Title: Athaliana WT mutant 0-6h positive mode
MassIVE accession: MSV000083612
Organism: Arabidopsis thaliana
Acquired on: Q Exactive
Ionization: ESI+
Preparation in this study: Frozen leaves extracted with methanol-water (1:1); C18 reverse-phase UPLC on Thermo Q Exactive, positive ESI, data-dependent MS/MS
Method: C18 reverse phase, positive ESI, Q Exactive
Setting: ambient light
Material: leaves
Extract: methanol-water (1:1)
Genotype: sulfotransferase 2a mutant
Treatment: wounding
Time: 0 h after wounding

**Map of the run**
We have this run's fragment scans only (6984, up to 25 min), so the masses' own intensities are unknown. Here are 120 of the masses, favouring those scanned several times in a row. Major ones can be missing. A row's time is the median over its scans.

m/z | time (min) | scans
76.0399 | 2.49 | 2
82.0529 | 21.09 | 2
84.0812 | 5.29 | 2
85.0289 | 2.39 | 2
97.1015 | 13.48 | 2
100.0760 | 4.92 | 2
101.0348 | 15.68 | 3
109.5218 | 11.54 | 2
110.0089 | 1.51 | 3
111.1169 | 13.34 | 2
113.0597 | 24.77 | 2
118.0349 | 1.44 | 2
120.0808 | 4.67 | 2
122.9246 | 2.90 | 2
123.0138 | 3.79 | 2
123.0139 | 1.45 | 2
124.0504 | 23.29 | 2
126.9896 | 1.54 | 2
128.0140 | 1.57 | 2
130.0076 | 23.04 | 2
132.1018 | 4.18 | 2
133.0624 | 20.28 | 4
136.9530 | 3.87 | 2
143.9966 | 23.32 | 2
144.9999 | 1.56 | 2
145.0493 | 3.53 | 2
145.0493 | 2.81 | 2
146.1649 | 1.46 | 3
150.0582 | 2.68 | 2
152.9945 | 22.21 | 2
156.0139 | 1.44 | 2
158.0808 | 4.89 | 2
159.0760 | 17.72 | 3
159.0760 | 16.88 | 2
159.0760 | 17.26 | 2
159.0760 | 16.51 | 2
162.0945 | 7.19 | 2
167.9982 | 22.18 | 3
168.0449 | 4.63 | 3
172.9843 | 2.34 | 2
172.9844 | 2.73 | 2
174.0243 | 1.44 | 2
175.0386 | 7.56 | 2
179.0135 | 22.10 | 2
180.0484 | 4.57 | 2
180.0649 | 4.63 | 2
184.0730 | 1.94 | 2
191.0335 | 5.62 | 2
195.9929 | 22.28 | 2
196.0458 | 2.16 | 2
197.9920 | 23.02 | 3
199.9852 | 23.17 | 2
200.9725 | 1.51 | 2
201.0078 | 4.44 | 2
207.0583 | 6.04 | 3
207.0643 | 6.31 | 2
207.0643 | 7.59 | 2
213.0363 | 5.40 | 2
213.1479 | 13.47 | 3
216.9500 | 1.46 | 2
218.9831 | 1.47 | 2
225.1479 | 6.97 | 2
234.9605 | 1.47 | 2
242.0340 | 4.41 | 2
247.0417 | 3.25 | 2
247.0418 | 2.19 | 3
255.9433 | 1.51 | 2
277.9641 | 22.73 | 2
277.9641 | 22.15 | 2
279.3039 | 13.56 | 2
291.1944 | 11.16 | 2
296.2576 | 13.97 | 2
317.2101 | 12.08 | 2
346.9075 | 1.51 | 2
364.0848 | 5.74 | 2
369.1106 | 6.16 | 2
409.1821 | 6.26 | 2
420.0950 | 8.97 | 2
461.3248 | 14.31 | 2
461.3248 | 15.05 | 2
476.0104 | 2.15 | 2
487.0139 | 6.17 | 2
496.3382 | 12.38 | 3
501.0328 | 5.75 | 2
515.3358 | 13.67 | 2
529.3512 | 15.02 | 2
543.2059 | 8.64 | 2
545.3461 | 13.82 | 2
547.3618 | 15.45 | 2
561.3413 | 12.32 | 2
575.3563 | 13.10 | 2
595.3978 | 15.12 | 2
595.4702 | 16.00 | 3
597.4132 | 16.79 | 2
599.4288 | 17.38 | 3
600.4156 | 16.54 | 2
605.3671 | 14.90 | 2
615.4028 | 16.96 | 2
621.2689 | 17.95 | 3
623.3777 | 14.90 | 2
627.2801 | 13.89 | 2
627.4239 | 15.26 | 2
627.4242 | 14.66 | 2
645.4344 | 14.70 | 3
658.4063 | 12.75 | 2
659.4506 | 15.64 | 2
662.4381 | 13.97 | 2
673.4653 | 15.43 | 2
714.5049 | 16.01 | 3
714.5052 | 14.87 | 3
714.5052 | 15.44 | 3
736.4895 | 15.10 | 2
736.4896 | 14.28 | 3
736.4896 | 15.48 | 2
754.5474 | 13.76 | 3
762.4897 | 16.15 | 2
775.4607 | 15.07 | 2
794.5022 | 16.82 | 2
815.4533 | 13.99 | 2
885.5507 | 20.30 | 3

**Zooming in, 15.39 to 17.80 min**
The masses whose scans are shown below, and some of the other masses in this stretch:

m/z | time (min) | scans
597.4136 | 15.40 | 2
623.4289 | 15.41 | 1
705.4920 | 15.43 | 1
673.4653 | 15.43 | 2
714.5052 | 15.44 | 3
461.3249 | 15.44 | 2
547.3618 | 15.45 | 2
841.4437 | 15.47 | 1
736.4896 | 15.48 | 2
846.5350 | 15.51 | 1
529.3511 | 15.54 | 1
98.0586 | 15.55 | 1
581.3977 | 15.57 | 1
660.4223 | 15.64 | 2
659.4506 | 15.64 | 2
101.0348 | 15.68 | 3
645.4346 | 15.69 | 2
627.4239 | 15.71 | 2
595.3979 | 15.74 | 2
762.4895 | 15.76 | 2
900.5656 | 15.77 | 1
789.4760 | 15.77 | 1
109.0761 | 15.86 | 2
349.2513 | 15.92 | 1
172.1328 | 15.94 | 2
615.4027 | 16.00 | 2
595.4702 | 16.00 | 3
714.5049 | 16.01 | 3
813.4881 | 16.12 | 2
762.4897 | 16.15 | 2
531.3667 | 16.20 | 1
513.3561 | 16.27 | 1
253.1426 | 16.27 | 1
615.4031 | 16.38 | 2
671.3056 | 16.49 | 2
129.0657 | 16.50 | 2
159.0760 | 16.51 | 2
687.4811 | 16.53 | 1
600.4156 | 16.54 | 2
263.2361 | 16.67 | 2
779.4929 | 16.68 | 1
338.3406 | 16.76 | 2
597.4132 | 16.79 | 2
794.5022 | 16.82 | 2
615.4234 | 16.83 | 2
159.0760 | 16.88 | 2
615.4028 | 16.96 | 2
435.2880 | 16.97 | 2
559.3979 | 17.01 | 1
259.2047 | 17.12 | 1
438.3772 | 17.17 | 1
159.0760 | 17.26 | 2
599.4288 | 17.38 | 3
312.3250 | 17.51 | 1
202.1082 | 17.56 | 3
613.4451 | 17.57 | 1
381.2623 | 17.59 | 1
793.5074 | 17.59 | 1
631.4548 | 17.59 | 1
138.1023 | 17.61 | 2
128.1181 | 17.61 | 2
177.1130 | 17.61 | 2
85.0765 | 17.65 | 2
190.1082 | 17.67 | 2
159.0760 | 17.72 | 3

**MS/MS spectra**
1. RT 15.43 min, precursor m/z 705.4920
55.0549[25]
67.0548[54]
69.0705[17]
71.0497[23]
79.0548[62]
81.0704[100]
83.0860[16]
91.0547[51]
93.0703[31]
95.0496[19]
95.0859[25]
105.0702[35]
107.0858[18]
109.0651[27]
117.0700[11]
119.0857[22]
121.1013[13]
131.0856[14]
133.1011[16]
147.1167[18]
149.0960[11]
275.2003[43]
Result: Formula candidates: C41H69O9+ 0.75. The first would be C41H68O9 as [M+H]+. If C41H69O9+: fragments: 275.2003 C18H27O2+, 149.0960 C10H13O+, 147.1167 C11H15+, 133.1011 C10H13+, 131.0856 C10H11+, 121.1013 C9H13+, 119.0857 C9H11+, 117.0700 C9H9+, 109.0651 C7H9O+, 107.0858 C8H11+, 105.0702 C8H9+, 95.0859 C7H11+, 95.0496 C6H7O+, 93.0703 C7H9+, 91.0547 C7H7+, 83.0860 C6H11+, 81.0704 C6H9+, 79.0548 C6H7+, 71.0497 C4H7O+, 69.0705 C5H9+, 67.0548 C5H7+, 55.0549 C4H7+.

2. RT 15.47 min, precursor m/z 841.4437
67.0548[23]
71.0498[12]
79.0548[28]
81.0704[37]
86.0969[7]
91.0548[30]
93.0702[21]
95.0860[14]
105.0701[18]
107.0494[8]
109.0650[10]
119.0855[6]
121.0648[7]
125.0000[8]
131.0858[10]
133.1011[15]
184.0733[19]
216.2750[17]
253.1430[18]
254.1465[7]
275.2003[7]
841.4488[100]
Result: Small ions: 133.1011 C10H13+, 131.0858 C10H11+, 119.0855 C9H11+, 109.0650 C7H9O+, 107.0494 C7H7O+, 105.0701 C8H9+, 95.0860 C7H11+, 93.0702 C7H9+, 91.0548 C7H7+, 86.0969 C5H12N+, 81.0704 C6H9+, 79.0548 C6H7+, 71.0498 C4H7O+, 67.0548 C5H7+.

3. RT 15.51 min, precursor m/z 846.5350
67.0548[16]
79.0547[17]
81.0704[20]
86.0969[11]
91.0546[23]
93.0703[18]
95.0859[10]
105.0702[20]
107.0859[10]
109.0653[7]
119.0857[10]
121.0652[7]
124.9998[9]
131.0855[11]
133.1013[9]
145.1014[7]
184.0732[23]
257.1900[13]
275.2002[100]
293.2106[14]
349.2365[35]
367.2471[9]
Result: Small ions: 145.1014 C11H13+, 133.1013 C10H13+, 131.0855 C10H11+, 121.0652 C8H9O+, 119.0857 C9H11+, 109.0653 C7H9O+, 107.0859 C8H11+, 105.0702 C8H9+, 95.0859 C7H11+, 93.0703 C7H9+, 91.0546 C7H7+, 86.0969 C5H12N+, 81.0704 C6H9+, 79.0547 C6H7+, 67.0548 C5H7+.

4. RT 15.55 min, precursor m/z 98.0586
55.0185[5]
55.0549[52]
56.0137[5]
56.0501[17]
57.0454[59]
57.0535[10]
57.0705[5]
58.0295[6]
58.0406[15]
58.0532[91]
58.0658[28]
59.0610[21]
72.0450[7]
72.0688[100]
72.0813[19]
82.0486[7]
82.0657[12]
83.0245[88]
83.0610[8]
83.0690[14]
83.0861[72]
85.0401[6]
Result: Small ions: 58.0658 C3H8N+, 57.0454 C2H5N2+, 56.0501 C3H6N+.

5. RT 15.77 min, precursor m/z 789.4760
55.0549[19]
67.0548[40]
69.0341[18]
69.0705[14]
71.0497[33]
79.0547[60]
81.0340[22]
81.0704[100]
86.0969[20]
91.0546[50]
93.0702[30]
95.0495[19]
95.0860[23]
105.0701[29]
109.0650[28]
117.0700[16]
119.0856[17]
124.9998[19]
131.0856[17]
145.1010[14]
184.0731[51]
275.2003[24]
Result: Small ions: 145.1010 C11H13+, 131.0856 C10H11+, 119.0856 C9H11+, 117.0700 C9H9+, 109.0650 C7H9O+, 105.0701 C8H9+, 95.0860 C7H11+, 95.0495 C6H7O+, 93.0702 C7H9+, 91.0546 C7H7+, 86.0969 C5H12N+, 81.0704 C6H9+, 81.0340 C5H5O+, 79.0547 C6H7+, 71.0497 C4H7O+, 69.0705 C5H9+, 69.0341 C4H5O+, 67.0548 C5H7+, 55.0549 C4H7+.

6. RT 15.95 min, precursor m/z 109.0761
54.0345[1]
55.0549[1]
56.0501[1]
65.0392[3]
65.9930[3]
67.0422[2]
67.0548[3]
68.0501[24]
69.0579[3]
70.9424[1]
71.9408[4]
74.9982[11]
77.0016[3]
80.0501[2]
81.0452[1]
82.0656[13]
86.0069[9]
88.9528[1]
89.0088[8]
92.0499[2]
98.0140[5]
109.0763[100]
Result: Composition C6H9N2+; not identified further. Possibly formed in the source.
Peaks: 109.0763 C6H9N2+ (precursor) | 92.0499 C6H6N+ loss of NH3 | 82.0656 C5H8N+ loss of HCN | 81.0452 C4H5N2+ loss of C2H4 | 80.0501 C5H6N+ loss of CH3N | 68.0501 C4H6N+ loss of C2H3N | 67.0548 C5H7+ loss of CH2N2 | 65.0392 C5H5+ loss of CH4N2 | 56.0501 C3H6N+ loss of C3H3N | 55.0549 C4H7+ loss of C2H2N2 | 54.0345 C3H4N+ loss of C3H5N

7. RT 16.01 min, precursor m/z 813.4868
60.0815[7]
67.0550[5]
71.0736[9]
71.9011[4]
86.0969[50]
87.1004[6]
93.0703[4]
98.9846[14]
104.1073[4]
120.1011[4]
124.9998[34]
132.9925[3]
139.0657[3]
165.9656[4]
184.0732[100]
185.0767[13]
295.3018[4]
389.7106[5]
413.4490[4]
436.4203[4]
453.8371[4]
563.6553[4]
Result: Small ions: 86.0969 C5H12N+, 60.0815 C3H10N+.

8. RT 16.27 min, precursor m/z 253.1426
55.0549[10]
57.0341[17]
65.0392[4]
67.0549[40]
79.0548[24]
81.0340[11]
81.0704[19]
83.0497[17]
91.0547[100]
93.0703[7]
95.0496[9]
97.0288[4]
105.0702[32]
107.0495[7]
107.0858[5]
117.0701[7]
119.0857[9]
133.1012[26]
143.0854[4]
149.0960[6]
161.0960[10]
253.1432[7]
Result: Composition C14H21O4+; not identified further.
Peaks: 253.1432 C14H21O4+ (precursor) | 161.0960 C11H13O+ loss of C3H8O3 | 149.0960 C10H13O+ | 143.0854 C11H11+ | 133.1012 C10H13+ | 119.0857 C9H11+ | 117.0701 C9H9+ | 107.0858 C8H11+ | 107.0495 C7H7O+ | 105.0702 C8H9+ | 97.0288 C5H5O2+ | 95.0496 C6H7O+ | 93.0703 C7H9+ | 91.0547 C7H7+ | 83.0497 C5H7O+ | 81.0704 C6H9+ | 81.0340 C5H5O+ | 79.0548 C6H7+ | 67.0549 C5H7+ | 65.0392 C5H5+ | 57.0341 C3H5O+ | 55.0549 C4H7+

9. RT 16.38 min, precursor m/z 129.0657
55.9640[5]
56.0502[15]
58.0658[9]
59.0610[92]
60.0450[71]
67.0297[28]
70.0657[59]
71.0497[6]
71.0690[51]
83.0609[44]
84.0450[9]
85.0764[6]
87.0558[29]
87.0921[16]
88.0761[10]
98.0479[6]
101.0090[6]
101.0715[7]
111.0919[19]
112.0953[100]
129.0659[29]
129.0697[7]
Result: Composition C5H9N2O2+; not identified further.
Peaks: 129.0659 C5H9N2O2+ (precursor) | 101.0715 C4H9N2O+ loss of CO | 87.0558 C3H7N2O+ loss of C2H2O | 85.0764 C4H9N2+ loss of CO2 | 84.0450 C4H6NO+ loss of CH3NO | 83.0609 C4H7N2+ loss of CH2O2 | 71.0497 C4H7O+ loss of CH2N2O | 70.0657 C4H8N+ loss of CHNO2 | 67.0297 C3H3N2+ loss of C2H6O2 | 60.0450 C2H6NO+ loss of C3H3NO | 59.0610 C2H7N2+ loss of C3H2O2 | 58.0658 C3H8N+ loss of C2HNO2 | 56.0502 C3H6N+ loss of C2H3NO2

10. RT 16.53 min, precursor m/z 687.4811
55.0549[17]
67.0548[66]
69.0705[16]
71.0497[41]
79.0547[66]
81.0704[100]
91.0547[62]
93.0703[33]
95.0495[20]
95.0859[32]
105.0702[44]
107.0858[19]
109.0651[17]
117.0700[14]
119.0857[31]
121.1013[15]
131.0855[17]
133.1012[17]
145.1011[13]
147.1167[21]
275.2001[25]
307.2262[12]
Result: Formula candidates: C41H67O8+ 0.80. The first would be C41H66O8 as [M+H]+. If C41H67O8+: assigned product ions: 307.2262 C19H31O3+, 275.2001 C18H27O2+, 147.1167 C11H15+, 145.1011 C11H13+, 133.1012 C10H13+, 131.0855 C10H11+, 121.1013 C9H13+, 119.0857 C9H11+, 117.0700 C9H9+, 109.0651 C7H9O+, 107.0858 C8H11+, 105.0702 C8H9+, 95.0859 C7H11+, 95.0495 C6H7O+, 93.0703 C7H9+, 91.0547 C7H7+, 81.0704 C6H9+, 79.0547 C6H7+, 71.0497 C4H7O+, 69.0705 C5H9+, 67.0548 C5H7+, 55.0549 C4H7+.

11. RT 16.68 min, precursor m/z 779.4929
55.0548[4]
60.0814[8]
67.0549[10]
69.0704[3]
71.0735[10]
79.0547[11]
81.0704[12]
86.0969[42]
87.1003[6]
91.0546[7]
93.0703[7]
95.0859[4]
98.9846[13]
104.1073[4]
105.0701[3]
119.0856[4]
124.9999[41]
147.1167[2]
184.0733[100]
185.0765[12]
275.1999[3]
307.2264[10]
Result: Small ions: 93.0703 C7H9+, 91.0546 C7H7+, 86.0969 C5H12N+, 81.0704 C6H9+, 79.0547 C6H7+, 67.0549 C5H7+, 60.0814 C3H10N+.

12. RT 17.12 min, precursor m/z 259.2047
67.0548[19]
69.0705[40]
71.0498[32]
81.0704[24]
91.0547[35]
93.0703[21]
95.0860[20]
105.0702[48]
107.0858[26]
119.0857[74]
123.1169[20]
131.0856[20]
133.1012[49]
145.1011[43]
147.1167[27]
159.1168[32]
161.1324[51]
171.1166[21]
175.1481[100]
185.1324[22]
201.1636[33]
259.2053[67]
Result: Composition C18H27O+; not identified further. Likely class: Prenol lipids.
Peaks: 259.2053 C18H27O+ (precursor) | 201.1636 C15H21+ loss of C3H6O | 185.1324 C14H17+ loss of C4H10O | 175.1481 C13H19+ loss of C5H8O | 171.1166 C13H15+ loss of C5H12O | 161.1324 C12H17+ loss of C6H10O | 159.1168 C12H15+ | 147.1167 C11H15+ | 145.1011 C11H13+ | 133.1012 C10H13+ | 131.0856 C10H11+ | 123.1169 C9H15+ | 119.0857 C9H11+ | 107.0858 C8H11+ | 105.0702 C8H9+ | 95.0860 C7H11+ | 93.0703 C7H9+ | 91.0547 C7H7+ | 81.0704 C6H9+ | 71.0498 C4H7O+ | 69.0705 C5H9+ | 67.0548 C5H7+

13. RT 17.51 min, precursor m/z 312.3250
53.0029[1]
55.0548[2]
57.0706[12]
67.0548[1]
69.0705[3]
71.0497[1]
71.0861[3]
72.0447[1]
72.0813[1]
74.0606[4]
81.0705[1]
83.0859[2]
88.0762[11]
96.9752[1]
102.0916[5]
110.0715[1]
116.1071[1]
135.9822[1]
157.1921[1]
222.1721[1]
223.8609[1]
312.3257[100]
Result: [M+H]+ of C20H41NO; a weak lead is Icosanamide, CCCCCCCCCCCCCCCCCCCC(N)=O or something close to it. Likely class: Fatty Acyls.
Ranked candidates for C20H41NO [M+H]+: Icosanamide, CCCCCCCCCCCCCCCCCCCC(N)=O 0.28 | something else 0.72
Peaks: 312.3257 C20H42NO+ (precursor) | 116.1071 C6H14NO+ | 102.0916 C5H12NO+ | 88.0762 C4H10NO+ | 83.0859 C6H11+ | 81.0705 C6H9+ | 74.0606 C3H8NO+ | 72.0813 C4H10N+ | 72.0447 C3H6NO+ | 71.0861 C5H11+ | 71.0497 C4H7O+ | 69.0705 C5H9+ | 67.0548 C5H7+ | 57.0706 C4H9+ | 55.0548 C4H7+

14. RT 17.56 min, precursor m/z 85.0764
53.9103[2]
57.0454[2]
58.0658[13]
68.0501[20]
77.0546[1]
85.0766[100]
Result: Composition C4H9N2+; not identified further.
Ranked candidates for C4H8N2 [M+H]+: 4-aminobutanenitrile, N#CCCCN 0.23 | 3,4-dihydro-2H-pyrrol-5-amine, NC1=NCCC1 0.04 | something else 0.73
Peaks: 85.0766 C4H9N2+ (precursor) | 68.0501 C4H6N+ loss of NH3 | 58.0658 C3H8N+ loss of HCN | 57.0454 C2H5N2+ loss of C2H4

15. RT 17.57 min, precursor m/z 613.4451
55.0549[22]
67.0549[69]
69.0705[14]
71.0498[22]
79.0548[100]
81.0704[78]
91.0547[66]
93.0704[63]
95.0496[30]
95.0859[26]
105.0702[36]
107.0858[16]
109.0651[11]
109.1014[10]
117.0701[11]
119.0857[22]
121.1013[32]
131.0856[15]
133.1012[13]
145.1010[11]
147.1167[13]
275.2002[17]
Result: Composition C38H61O6+; not identified further.
Peaks: 275.2002 C18H27O2+ | 147.1167 C11H15+ | 145.1010 C11H13+ | 133.1012 C10H13+ | 131.0856 C10H11+ | 121.1013 C9H13+ | 119.0857 C9H11+ | 117.0701 C9H9+ | 109.1014 C8H13+ | 109.0651 C7H9O+ | 107.0858 C8H11+ | 105.0702 C8H9+ | 95.0859 C7H11+ | 95.0496 C6H7O+ | 93.0704 C7H9+ | 91.0547 C7H7+ | 81.0704 C6H9+ | 79.0548 C6H7+ | 71.0498 C4H7O+ | 69.0705 C5H9+ | 67.0549 C5H7+ | 55.0549 C4H7+

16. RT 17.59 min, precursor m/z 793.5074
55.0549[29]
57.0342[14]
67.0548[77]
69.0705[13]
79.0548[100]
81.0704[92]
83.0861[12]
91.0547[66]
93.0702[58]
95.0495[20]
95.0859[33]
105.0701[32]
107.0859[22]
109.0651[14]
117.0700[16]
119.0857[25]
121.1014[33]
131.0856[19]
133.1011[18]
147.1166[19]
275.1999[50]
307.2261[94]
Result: Best ion formula, uncertain: C44H73O12+.
Peaks: 307.2261 C19H31O3+ | 147.1166 C11H15+ | 133.1011 C10H13+ | 131.0856 C10H11+ | 121.1014 C9H13+ | 119.0857 C9H11+ | 117.0700 C9H9+ | 109.0651 C7H9O+ | 107.0859 C8H11+ | 105.0701 C8H9+ | 95.0859 C7H11+ | 95.0495 C6H7O+ | 93.0702 C7H9+ | 91.0547 C7H7+ | 83.0861 C6H11+ | 81.0704 C6H9+ | 79.0548 C6H7+ | 69.0705 C5H9+ | 67.0548 C5H7+ | 57.0342 C3H5O+ | 55.0549 C4H7+

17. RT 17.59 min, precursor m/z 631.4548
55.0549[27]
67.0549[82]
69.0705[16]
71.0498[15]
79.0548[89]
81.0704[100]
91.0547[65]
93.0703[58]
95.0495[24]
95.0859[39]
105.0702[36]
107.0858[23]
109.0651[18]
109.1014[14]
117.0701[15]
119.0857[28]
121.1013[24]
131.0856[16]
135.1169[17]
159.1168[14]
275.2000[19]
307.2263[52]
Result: Best ion formula, uncertain: C38H63O7+. This ion alone may not settle the call.
Peaks: 307.2263 C19H31O3+ | 159.1168 C12H15+ | 135.1169 C10H15+ | 131.0856 C10H11+ | 121.1013 C9H13+ | 119.0857 C9H11+ | 117.0701 C9H9+ | 109.1014 C8H13+ | 109.0651 C7H9O+ | 107.0858 C8H11+ | 105.0702 C8H9+ | 95.0859 C7H11+ | 95.0495 C6H7O+ | 93.0703 C7H9+ | 91.0547 C7H7+ | 81.0704 C6H9+ | 79.0548 C6H7+ | 71.0498 C4H7O+ | 69.0705 C5H9+ | 67.0549 C5H7+ | 55.0549 C4H7+

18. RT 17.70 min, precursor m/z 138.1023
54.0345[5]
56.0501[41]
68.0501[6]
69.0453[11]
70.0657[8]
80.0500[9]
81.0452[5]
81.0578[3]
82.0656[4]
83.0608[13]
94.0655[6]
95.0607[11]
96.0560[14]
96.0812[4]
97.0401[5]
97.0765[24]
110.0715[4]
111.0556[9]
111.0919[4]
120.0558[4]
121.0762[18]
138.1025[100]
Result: Composition C7H12N3+; not identified further.
Peaks: 138.1025 C7H12N3+ (precursor) | 121.0762 C7H9N2+ loss of NH3 | 111.0919 C6H11N2+ loss of HCN | 110.0715 C5H8N3+ loss of C2H4 | 97.0765 C5H9N2+ loss of C2H3N | 96.0812 C6H10N+ loss of CH2N2 | 96.0560 C4H6N3+ loss of C3H6 | 95.0607 C5H7N2+ loss of C2H5N | 94.0655 C6H8N+ loss of CH4N2 | 83.0608 C4H7N2+ loss of C3H5N | 82.0656 C5H8N+ loss of C2H4N2 | 81.0452 C4H5N2+ loss of C3H7N | 80.0500 C5H6N+ loss of C2H6N2 | 70.0657 C4H8N+ loss of C3H4N2 | 69.0453 C3H5N2+ loss of C4H7N | 68.0501 C4H6N+ loss of C3H6N2 | 56.0501 C3H6N+ loss of C4H6N2 | 54.0345 C3H4N+ loss of C4H8N2

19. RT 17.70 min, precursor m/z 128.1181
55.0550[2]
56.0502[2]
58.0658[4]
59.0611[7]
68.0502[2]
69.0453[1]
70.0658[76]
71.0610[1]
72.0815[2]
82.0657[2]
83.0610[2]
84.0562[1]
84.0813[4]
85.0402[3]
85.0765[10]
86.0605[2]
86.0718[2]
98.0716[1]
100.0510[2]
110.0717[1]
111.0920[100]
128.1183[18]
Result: C6H14N3+; most likely C6H13N3 as [M+H]+. No structure assigned.
Peaks: 128.1183 C6H14N3+ (precursor) | 111.0920 C6H11N2+ loss of NH3 | 85.0765 C4H9N2+ loss of C2H5N | 84.0813 C5H10N+ loss of CH4N2 | 70.0658 C4H8N+ loss of C2H6N2 | 59.0611 C2H7N2+ loss of C4H7N | 58.0658 C3H8N+ loss of C3H6N2

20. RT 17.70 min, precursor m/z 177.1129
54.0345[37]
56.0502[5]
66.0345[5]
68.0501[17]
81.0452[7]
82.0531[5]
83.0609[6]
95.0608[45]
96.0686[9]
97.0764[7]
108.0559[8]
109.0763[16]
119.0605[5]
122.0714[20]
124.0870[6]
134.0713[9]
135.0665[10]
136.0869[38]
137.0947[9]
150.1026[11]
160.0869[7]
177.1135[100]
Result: Composition C9H13N4+; not identified further.
Peaks: 177.1135 C9H13N4+ (precursor) | 160.0869 C9H10N3+ loss of NH3 | 150.1026 C8H12N3+ loss of HCN | 137.0947 C7H11N3+• | 136.0869 C7H10N3+ loss of C2H3N | 135.0665 C6H7N4+ loss of C3H6 | 134.0713 C7H8N3+ loss of C2H5N | 124.0870 C6H10N3+ loss of C3H3N | 122.0714 C6H8N3+ loss of C3H5N | 119.0605 C7H7N2+ loss of C2H6N2 | 109.0763 C6H9N2+ loss of C3H4N2 | 108.0559 C5H6N3+ loss of C4H7N | 97.0764 C5H9N2+ loss of C4H4N2 | 95.0608 C5H7N2+ loss of C4H6N2 | 83.0609 C4H7N2+ loss of C5H6N2 | 81.0452 C4H5N2+ loss of C5H8N2 | 68.0501 C4H6N+ | 66.0345 C4H4N+ | 56.0502 C3H6N+ | 54.0345 C3H4N+

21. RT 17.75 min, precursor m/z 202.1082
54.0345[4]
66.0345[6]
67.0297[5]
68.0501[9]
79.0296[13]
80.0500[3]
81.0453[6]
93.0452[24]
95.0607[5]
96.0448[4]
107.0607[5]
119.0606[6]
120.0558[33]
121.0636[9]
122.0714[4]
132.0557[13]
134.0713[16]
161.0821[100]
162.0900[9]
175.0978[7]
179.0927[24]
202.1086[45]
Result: Composition C10H12N5+; not identified further.
Peaks: 202.1086 C10H12N5+ (precursor) | 175.0978 C9H11N4+ loss of HCN | 161.0821 C8H9N4+ loss of C2H3N | 134.0713 C7H8N3+ loss of C3H4N2 | 132.0557 C7H6N3+ loss of C3H6N2 | 122.0714 C6H8N3+ loss of C4H4N2 | 120.0558 C6H6N3+ loss of C4H6N2 | 119.0606 C7H7N2+ loss of C3H5N3 | 107.0607 C6H7N2+ loss of C4H5N3 | 95.0607 C5H7N2+ | 93.0452 C5H5N2+ | 81.0453 C4H5N2+ | 79.0296 C4H3N2+ | 68.0501 C4H6N+ | 67.0297 C3H3N2+ | 66.0345 C4H4N+

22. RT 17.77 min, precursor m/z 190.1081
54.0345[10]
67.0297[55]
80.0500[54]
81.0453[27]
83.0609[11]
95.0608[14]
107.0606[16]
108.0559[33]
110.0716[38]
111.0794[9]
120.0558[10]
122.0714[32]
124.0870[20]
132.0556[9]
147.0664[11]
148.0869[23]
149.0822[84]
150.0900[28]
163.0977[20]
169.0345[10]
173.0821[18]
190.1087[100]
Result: Composition C9H12N5+; not identified further.
Peaks: 190.1087 C9H12N5+ (precursor) | 173.0821 C9H9N4+ loss of NH3 | 163.0977 C8H11N4+ loss of HCN | 150.0900 C7H10N4+• | 149.0822 C7H9N4+ loss of C2H3N | 148.0869 C8H10N3+ loss of CH2N2 | 147.0664 C7H7N4+ loss of C2H5N | 132.0556 C7H6N3+ loss of C2H6N2 | 124.0870 C6H10N3+ loss of C3H2N2 | 122.0714 C6H8N3+ loss of C3H4N2 | 120.0558 C6H6N3+ loss of C3H6N2 | 110.0716 C5H8N3+ loss of C4H4N2 | 108.0559 C5H6N3+ loss of C4H6N2 | 107.0606 C6H7N2+ loss of C3H5N3 | 95.0608 C5H7N2+ loss of C4H5N3 | 83.0609 C4H7N2+ | 81.0453 C4H5N2+ | 80.0500 C5H6N+ | 67.0297 C3H3N2+ | 54.0345 C3H4N+

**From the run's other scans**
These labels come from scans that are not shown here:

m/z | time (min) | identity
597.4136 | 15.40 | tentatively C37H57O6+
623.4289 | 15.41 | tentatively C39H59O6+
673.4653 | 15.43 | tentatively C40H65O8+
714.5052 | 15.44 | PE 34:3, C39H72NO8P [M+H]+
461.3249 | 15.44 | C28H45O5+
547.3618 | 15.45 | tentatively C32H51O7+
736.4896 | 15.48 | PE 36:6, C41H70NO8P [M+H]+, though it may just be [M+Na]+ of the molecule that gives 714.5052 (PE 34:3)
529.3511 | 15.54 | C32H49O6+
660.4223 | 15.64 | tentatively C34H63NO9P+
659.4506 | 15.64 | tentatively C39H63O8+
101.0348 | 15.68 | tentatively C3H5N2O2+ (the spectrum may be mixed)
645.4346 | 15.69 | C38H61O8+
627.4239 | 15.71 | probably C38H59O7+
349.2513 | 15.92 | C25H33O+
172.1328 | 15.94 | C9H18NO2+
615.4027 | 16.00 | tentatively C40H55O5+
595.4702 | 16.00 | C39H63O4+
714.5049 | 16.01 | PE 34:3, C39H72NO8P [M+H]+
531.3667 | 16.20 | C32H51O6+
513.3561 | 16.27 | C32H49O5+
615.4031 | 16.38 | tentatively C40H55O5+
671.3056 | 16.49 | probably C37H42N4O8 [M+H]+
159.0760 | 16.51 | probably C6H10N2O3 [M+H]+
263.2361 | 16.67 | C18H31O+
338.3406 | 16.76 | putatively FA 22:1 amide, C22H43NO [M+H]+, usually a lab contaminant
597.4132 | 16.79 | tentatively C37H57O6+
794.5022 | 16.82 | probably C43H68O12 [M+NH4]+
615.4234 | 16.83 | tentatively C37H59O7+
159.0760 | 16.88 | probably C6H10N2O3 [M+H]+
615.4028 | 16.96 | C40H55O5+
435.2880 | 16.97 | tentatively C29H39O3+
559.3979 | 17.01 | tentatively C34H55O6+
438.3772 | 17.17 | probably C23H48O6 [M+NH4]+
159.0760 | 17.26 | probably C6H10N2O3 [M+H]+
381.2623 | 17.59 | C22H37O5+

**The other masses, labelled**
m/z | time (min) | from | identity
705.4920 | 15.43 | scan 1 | unlabelled
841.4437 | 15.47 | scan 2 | unlabelled
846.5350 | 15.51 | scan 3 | unlabelled
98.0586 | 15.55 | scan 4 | unlabelled
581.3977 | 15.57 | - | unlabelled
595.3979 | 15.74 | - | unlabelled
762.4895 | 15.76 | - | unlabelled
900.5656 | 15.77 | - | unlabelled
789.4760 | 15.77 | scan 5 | unlabelled
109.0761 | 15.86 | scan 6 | probably C6H9N2+
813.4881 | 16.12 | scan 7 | unlabelled
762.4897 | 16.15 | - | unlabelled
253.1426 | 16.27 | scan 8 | C14H21O4+
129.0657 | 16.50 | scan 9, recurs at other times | C5H9N2O2+ (perhaps background, or a peak's tail)
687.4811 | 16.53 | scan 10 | unlabelled
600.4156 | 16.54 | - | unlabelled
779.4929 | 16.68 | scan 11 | unlabelled
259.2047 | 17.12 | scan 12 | C18H27O+
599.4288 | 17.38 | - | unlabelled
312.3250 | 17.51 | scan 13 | tentatively Icosanamide or an isomer, C20H41NO [M+H]+
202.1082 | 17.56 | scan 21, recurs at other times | C10H12N5+ (perhaps background, or a peak's tail)
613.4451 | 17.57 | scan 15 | C38H61O6+
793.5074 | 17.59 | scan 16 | tentatively C44H73O12+
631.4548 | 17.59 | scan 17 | tentatively C38H63O7+
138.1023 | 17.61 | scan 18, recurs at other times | C7H12N3+ (perhaps background, or a peak's tail)
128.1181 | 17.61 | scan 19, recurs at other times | probably C6H13N3 [M+H]+ (perhaps background, or a peak's tail)
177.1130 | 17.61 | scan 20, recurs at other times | C9H13N4+ (perhaps background, or a peak's tail)
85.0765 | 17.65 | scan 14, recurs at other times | C4H9N2+ (perhaps background, or a peak's tail)
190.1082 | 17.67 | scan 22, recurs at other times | C9H12N5+ (perhaps background, or a peak's tail)
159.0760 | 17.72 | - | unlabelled